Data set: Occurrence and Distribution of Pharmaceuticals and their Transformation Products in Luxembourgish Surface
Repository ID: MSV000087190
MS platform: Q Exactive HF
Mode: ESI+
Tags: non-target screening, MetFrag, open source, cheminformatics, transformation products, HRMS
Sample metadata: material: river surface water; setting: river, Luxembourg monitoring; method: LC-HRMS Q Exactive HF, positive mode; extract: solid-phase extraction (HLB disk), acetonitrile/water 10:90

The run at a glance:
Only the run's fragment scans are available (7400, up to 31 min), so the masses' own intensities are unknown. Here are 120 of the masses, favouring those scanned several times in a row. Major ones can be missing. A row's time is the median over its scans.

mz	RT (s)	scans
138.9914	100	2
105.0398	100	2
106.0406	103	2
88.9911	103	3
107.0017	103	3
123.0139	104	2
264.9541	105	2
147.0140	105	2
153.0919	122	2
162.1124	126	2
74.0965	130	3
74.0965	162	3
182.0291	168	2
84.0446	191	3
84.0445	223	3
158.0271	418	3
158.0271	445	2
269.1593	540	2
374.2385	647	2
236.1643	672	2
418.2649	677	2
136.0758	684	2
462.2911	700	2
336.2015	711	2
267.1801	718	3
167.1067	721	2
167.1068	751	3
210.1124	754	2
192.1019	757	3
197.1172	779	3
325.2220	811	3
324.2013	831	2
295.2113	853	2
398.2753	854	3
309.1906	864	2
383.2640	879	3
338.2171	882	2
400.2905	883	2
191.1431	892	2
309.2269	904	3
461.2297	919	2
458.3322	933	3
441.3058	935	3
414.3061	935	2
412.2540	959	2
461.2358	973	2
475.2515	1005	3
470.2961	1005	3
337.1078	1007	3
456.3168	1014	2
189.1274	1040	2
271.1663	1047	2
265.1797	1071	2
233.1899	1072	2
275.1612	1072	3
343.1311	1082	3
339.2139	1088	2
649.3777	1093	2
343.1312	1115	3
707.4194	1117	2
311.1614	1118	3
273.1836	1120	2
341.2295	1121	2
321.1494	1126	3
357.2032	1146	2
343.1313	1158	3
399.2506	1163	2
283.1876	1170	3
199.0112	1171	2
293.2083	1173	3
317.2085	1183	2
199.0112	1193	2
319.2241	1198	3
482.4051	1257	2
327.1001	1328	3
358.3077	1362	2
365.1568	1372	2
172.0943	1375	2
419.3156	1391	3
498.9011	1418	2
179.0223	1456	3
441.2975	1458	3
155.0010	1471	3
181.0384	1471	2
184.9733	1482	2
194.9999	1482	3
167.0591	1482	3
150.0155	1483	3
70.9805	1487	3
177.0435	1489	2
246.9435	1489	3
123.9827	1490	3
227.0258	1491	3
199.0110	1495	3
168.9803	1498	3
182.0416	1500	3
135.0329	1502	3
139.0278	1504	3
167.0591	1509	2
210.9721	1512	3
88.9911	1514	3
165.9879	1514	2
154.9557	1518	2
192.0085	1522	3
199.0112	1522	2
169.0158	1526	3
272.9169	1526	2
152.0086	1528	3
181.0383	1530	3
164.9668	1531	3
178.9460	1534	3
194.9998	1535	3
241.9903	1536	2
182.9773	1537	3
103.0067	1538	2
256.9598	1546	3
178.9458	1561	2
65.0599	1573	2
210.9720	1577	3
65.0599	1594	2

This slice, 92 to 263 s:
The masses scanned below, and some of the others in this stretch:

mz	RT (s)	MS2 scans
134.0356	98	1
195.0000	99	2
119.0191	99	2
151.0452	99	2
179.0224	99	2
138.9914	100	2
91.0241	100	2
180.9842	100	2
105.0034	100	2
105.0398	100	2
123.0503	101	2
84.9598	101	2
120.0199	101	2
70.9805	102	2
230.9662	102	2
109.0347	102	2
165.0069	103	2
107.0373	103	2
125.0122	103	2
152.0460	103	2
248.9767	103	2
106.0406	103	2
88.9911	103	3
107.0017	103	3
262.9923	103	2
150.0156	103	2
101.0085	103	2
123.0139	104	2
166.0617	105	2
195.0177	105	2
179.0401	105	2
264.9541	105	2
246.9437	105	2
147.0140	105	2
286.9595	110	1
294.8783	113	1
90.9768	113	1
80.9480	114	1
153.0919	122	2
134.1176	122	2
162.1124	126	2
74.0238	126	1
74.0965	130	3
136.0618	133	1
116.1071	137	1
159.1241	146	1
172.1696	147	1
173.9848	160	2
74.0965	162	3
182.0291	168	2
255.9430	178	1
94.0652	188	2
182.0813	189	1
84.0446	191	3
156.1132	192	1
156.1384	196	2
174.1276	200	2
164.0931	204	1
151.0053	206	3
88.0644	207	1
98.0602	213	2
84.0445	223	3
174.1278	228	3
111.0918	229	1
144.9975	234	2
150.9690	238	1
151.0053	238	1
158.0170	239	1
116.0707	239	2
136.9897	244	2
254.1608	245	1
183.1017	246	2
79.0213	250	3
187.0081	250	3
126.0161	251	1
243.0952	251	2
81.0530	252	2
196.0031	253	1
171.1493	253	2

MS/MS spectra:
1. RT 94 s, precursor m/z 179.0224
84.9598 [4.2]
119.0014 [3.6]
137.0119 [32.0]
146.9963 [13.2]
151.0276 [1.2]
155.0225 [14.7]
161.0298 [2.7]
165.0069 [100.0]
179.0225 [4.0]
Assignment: Reads as calcium adduct ion (CaC4H11O5+).

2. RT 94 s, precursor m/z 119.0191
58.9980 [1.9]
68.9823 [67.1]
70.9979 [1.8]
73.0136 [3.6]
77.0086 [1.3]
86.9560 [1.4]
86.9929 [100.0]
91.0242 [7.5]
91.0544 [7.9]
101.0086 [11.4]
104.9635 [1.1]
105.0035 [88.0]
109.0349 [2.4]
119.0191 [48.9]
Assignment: Reads as magnesium adduct ion (MgC2H7O4+).

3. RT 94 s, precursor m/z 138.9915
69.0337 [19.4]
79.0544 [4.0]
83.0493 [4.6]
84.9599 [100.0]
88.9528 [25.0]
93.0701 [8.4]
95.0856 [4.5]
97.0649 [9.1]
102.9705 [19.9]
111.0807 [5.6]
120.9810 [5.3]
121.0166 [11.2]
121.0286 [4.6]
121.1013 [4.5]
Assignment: Reads as calcium adduct ion (CaCH7O5+).

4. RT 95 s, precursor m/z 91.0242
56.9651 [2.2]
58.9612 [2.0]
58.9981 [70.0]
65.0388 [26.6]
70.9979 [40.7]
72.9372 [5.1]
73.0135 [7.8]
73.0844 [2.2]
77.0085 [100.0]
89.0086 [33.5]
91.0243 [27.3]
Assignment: Losses from the precursor: CH4O to 58.9981.

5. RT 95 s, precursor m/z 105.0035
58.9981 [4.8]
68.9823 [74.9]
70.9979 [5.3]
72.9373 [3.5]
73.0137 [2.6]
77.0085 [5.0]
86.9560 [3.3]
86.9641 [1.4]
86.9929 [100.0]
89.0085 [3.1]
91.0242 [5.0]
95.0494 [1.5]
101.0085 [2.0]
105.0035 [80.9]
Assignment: Reads as magnesium adduct ion (MgCH5O4+).

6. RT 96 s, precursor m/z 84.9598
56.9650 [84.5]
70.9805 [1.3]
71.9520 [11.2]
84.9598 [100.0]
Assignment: Reads as inorganic or metal-containing ion. This scan alone may not settle the call.

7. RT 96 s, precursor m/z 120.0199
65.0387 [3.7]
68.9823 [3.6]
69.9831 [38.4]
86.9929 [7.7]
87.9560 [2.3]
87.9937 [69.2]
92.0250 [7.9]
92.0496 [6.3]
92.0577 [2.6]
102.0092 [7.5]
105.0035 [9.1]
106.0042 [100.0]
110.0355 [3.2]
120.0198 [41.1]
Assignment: Losses from the precursor: CH4O to 87.9937.

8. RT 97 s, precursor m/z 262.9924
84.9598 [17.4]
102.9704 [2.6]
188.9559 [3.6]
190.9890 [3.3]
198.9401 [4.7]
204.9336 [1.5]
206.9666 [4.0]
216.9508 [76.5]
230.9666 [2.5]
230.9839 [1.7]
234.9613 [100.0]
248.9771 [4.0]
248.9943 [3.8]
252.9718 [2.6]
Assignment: Reads as inorganic or metal-containing ion.

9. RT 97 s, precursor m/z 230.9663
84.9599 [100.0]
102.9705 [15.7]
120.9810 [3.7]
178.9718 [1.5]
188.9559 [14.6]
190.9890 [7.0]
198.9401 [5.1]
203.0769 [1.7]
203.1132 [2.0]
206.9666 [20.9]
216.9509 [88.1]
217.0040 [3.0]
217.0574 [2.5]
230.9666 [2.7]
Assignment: Reads as inorganic or metal-containing ion.

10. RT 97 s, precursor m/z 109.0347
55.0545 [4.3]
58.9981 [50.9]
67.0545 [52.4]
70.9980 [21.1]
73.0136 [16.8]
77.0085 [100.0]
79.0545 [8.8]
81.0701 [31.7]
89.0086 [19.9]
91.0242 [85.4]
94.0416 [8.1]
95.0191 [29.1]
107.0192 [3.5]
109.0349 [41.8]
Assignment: Reads as magnesium adduct ion (MgCH9O4+).

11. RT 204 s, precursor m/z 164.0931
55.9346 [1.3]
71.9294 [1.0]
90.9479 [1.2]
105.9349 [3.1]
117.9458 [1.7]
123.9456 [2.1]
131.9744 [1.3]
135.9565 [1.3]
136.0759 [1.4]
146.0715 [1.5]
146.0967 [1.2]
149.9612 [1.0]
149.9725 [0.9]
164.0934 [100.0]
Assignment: Best ion formula, uncertain: C7H10N5+. This spectrum alone may not be enough to confirm it.

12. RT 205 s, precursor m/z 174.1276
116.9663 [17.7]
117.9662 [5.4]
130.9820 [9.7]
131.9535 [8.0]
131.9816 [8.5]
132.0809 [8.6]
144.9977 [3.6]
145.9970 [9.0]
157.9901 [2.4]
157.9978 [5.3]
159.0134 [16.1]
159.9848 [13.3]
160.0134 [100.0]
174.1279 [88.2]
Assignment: Best ion formula, uncertain: C12H16N+. Another ion of the same compound would help confirm this. Some main peaks are unassigned, so the spectrum may be mixed.

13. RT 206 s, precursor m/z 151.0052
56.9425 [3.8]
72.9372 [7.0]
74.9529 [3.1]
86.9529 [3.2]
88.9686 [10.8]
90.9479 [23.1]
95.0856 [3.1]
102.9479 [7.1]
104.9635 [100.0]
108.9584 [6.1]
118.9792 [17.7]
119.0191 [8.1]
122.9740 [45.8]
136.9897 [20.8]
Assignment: Reads as inorganic or metal-containing ion.

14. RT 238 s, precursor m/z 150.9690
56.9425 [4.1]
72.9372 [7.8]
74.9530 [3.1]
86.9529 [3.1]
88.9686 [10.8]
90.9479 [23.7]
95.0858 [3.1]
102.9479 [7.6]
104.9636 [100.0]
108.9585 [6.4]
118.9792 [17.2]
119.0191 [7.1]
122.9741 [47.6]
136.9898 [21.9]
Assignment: Reads as inorganic or metal-containing ion.

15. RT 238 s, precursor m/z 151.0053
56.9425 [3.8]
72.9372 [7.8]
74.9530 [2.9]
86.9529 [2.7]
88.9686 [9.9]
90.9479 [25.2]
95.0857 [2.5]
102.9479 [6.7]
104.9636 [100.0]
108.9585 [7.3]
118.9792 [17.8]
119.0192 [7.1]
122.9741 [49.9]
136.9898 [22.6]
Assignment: Reads as inorganic or metal-containing ion.

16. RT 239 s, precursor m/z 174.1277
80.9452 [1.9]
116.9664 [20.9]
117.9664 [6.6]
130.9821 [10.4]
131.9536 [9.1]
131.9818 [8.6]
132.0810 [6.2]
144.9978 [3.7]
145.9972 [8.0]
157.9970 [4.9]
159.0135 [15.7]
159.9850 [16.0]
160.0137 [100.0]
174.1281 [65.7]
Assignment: Best ion formula, uncertain: C12H16N+. This spectrum alone may not be enough to confirm it. Some main peaks are unassigned, so the spectrum may be mixed.

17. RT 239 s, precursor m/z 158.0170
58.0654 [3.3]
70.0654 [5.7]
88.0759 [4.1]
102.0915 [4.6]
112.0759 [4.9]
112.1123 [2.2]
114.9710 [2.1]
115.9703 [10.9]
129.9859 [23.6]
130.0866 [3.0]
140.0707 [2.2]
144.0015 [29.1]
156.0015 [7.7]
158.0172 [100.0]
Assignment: Reads as metal adduct ion.

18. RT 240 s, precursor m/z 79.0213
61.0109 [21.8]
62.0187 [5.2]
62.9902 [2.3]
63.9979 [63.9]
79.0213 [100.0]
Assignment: C2H6OS, seen as [M+H]+; assigned to Dimethyl sulfoxide, C[S+](C)[O-].
Structure candidates for C2H6OS [M+H]+, most likely first:
- Dimethyl sulfoxide, C[S+](C)[O-] 0.90
- not listed 0.10
Fragment ions:
- m/z 61.0109 C2H5S+ (loss of H2O)
- m/z 79.0213 C2H7OS+ (precursor)

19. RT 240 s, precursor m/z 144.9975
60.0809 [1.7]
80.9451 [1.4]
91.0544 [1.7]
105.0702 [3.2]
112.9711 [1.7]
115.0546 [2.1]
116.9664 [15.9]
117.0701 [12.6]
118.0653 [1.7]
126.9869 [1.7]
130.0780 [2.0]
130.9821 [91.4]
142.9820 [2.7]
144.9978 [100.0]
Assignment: Reads as inorganic or metal-containing ion.

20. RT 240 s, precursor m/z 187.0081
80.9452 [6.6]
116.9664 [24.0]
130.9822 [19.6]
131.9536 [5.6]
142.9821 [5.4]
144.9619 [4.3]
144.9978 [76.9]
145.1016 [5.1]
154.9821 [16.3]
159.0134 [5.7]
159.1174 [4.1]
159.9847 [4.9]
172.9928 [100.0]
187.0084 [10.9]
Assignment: Losses from the precursor: CH4O to 154.9821, C2H2O to 144.9978.

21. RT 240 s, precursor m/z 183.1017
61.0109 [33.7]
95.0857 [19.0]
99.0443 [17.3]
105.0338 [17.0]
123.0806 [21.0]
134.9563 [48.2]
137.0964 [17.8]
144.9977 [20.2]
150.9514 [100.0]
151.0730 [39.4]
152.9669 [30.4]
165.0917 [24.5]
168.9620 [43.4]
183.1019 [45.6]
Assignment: Likely formula C10H14O3 ([M+H]+, ion C10H15O3+).

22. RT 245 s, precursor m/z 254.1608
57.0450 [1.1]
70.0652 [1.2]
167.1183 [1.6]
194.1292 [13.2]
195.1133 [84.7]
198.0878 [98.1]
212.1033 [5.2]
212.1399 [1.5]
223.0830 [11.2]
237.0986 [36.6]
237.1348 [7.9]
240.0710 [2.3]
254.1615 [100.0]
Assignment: Best ion formula, uncertain: C11H20N5O2+. This spectrum alone may not be enough to confirm it.

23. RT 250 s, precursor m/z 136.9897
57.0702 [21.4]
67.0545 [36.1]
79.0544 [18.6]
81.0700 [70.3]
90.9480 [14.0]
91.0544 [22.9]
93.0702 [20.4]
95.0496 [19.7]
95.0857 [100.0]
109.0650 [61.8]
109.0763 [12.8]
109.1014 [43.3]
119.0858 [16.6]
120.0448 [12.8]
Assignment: Losses from the precursor: C2H6O to 90.9480.

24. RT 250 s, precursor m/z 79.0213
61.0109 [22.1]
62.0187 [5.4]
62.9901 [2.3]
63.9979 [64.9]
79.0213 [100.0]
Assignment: C2H6OS, seen as [M+H]+; assigned to Dimethyl sulfoxide, C[S+](C)[O-].
Structure candidates for C2H6OS [M+H]+, most likely first:
- Dimethyl sulfoxide, C[S+](C)[O-] 0.90
- not listed 0.10
Fragment ions:
- m/z 61.0109 C2H5S+ (loss of H2O)
- m/z 79.0213 C2H7OS+ (precursor)

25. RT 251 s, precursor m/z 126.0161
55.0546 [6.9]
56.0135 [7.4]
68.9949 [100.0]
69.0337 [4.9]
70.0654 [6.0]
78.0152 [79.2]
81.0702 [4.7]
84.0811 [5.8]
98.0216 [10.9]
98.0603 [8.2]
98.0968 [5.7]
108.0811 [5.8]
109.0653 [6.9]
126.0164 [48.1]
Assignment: Losses from the precursor: CO to 98.0216. By mass alone: 56.0135 C2H2NO+.

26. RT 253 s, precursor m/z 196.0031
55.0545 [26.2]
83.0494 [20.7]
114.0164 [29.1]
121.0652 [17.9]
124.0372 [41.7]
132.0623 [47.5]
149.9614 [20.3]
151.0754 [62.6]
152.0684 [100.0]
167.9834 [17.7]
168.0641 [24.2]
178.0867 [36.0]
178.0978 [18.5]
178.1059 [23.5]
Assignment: Reads as inorganic or metal-containing ion. This scan alone may not settle the call.

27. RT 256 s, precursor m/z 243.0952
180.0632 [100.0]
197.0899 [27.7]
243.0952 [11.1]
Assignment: Tentatively N(6)-trifluoroacetyl-lysine, NC(CCCCNC(=O)C(F)(F)F)C(=O)O (C8H13F3N2O3, [M+H]+). Class: Carboxylic acids and derivatives.
Structure candidates for C8H13F3N2O3 [M+H]+, most likely first:
- N(6)-trifluoroacetyl-lysine, NC(CCCCNC(=O)C(F)(F)F)C(=O)O 0.64
- not listed 0.36
Fragment ions:
- m/z 180.0632 C7H9F3NO+ (loss of CH5NO2)
- m/z 197.0899 C7H12F3N2O+ (loss of CH2O2)
- m/z 243.0952 C8H14F3N2O3+ (precursor)

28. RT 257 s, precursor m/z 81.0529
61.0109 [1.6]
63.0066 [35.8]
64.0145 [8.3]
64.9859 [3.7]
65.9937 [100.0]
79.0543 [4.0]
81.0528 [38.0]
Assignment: Best ion formula, uncertain: C5H6N+. The selected precursor is its M+1 isotope peak.

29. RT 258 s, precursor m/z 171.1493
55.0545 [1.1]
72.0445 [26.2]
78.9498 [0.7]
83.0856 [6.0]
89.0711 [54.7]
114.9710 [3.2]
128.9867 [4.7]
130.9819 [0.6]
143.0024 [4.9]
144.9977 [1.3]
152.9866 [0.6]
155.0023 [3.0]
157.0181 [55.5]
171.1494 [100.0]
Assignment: Best ion formula, uncertain: C9H19N2O+.
Fragment ions:
- m/z 72.0445 C3H6NO+ (loss of C6H13N)
- m/z 83.0856 C6H11+ (loss of C3H8N2O)
- m/z 89.0711 C3H9N2O+ (loss of C6H10)
- m/z 171.1494 C9H19N2O+ (precursor)

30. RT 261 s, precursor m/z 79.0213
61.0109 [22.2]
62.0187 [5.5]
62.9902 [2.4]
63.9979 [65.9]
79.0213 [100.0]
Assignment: C2H6OS, seen as [M+H]+; assigned to Dimethyl sulfoxide, C[S+](C)[O-].
Structure candidates for C2H6OS [M+H]+, most likely first:
- Dimethyl sulfoxide, C[S+](C)[O-] 0.90
- not listed 0.10
Fragment ions:
- m/z 61.0109 C2H5S+ (loss of H2O)
- m/z 79.0213 C2H7OS+ (precursor)

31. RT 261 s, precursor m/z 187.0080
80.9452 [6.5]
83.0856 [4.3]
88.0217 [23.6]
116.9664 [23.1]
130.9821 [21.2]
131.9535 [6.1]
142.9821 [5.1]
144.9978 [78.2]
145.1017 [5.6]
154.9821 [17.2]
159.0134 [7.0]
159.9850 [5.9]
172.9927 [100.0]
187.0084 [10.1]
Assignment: Losses from the precursor: CH4O to 154.9821, C2H2O to 144.9978.

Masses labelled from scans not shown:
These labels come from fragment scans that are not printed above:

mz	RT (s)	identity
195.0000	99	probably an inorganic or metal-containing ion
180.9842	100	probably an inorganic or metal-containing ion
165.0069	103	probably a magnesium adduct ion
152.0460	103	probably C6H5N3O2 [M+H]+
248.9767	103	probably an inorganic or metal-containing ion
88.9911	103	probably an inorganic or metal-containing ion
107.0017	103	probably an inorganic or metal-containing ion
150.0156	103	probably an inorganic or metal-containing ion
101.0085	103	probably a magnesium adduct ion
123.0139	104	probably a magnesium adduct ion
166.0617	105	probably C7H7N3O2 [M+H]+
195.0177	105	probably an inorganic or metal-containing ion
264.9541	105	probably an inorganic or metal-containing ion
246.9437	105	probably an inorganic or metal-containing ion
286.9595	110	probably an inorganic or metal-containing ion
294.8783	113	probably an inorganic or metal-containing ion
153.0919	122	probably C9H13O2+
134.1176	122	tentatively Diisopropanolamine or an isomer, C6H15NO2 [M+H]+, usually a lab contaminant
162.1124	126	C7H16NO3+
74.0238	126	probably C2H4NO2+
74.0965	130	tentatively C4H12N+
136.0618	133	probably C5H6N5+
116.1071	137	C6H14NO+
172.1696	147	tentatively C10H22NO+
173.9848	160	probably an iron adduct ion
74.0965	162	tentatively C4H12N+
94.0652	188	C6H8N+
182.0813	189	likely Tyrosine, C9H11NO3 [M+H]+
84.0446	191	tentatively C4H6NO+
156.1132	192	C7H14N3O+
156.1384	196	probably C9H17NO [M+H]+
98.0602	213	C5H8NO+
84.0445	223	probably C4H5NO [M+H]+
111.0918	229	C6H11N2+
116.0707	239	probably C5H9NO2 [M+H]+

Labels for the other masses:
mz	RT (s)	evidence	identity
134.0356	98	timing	probably [M+H-H2O]+ of the molecule that gives 152.0460 (C6H5N3O2)
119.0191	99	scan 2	probably a magnesium adduct ion
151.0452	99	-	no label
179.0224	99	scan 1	probably a calcium adduct ion
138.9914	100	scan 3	probably a calcium adduct ion
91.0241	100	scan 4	no label
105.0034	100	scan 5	probably a magnesium adduct ion
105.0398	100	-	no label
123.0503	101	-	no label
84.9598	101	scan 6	probably an inorganic or metal-containing ion
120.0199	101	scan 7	no label
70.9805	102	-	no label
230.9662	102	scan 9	probably an inorganic or metal-containing ion
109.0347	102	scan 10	probably a magnesium adduct ion
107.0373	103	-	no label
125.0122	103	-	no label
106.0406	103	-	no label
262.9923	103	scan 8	probably an inorganic or metal-containing ion
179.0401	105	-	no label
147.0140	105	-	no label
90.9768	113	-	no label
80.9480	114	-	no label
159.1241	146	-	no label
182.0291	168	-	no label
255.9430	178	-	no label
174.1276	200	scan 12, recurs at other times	tentatively C12H16N+ (the spectrum may be mixed) (perhaps background, or a peak's tail)
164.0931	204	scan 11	tentatively C7H10N5+
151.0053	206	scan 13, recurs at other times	probably an inorganic or metal-containing ion (perhaps background, or a peak's tail)
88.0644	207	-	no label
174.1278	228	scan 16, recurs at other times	tentatively C12H16N+ (the spectrum may be mixed) (perhaps background, or a peak's tail)
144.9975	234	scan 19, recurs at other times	probably an inorganic or metal-containing ion (perhaps background, or a peak's tail)
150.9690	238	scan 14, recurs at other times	probably an inorganic or metal-containing ion (perhaps background, or a peak's tail)
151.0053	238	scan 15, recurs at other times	probably an inorganic or metal-containing ion (perhaps background, or a peak's tail)
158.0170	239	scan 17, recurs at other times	probably a metal adduct ion (perhaps background, or a peak's tail)
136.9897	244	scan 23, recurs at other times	no label (perhaps background, or a peak's tail)
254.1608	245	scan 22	tentatively C11H20N5O2+
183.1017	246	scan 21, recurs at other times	probably C10H14O3 [M+H]+ (perhaps background, or a peak's tail)
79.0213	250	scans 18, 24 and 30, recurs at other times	Dimethyl sulfoxide, C2H6OS [M+H]+, usually a lab contaminant (perhaps background, or a peak's tail)
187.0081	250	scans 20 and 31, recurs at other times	no label (perhaps background, or a peak's tail)
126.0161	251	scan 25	no label
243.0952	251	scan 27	tentatively N(6)-trifluoroacetyl-lysine, C8H13F3N2O3 [M+H]+
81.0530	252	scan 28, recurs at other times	perhaps an isotope peak of C5H6N+ (perhaps background, or a peak's tail)
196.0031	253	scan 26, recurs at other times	probably an inorganic or metal-containing ion (perhaps background, or a peak's tail)
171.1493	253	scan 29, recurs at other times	tentatively C9H19N2O+ (perhaps background, or a peak's tail)

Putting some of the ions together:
- At 103 s, 2 masses probably come from one molecule, C6H5N3O2: 152.0460 [M+H]+ and 134.0356 [M+H-H2O]+.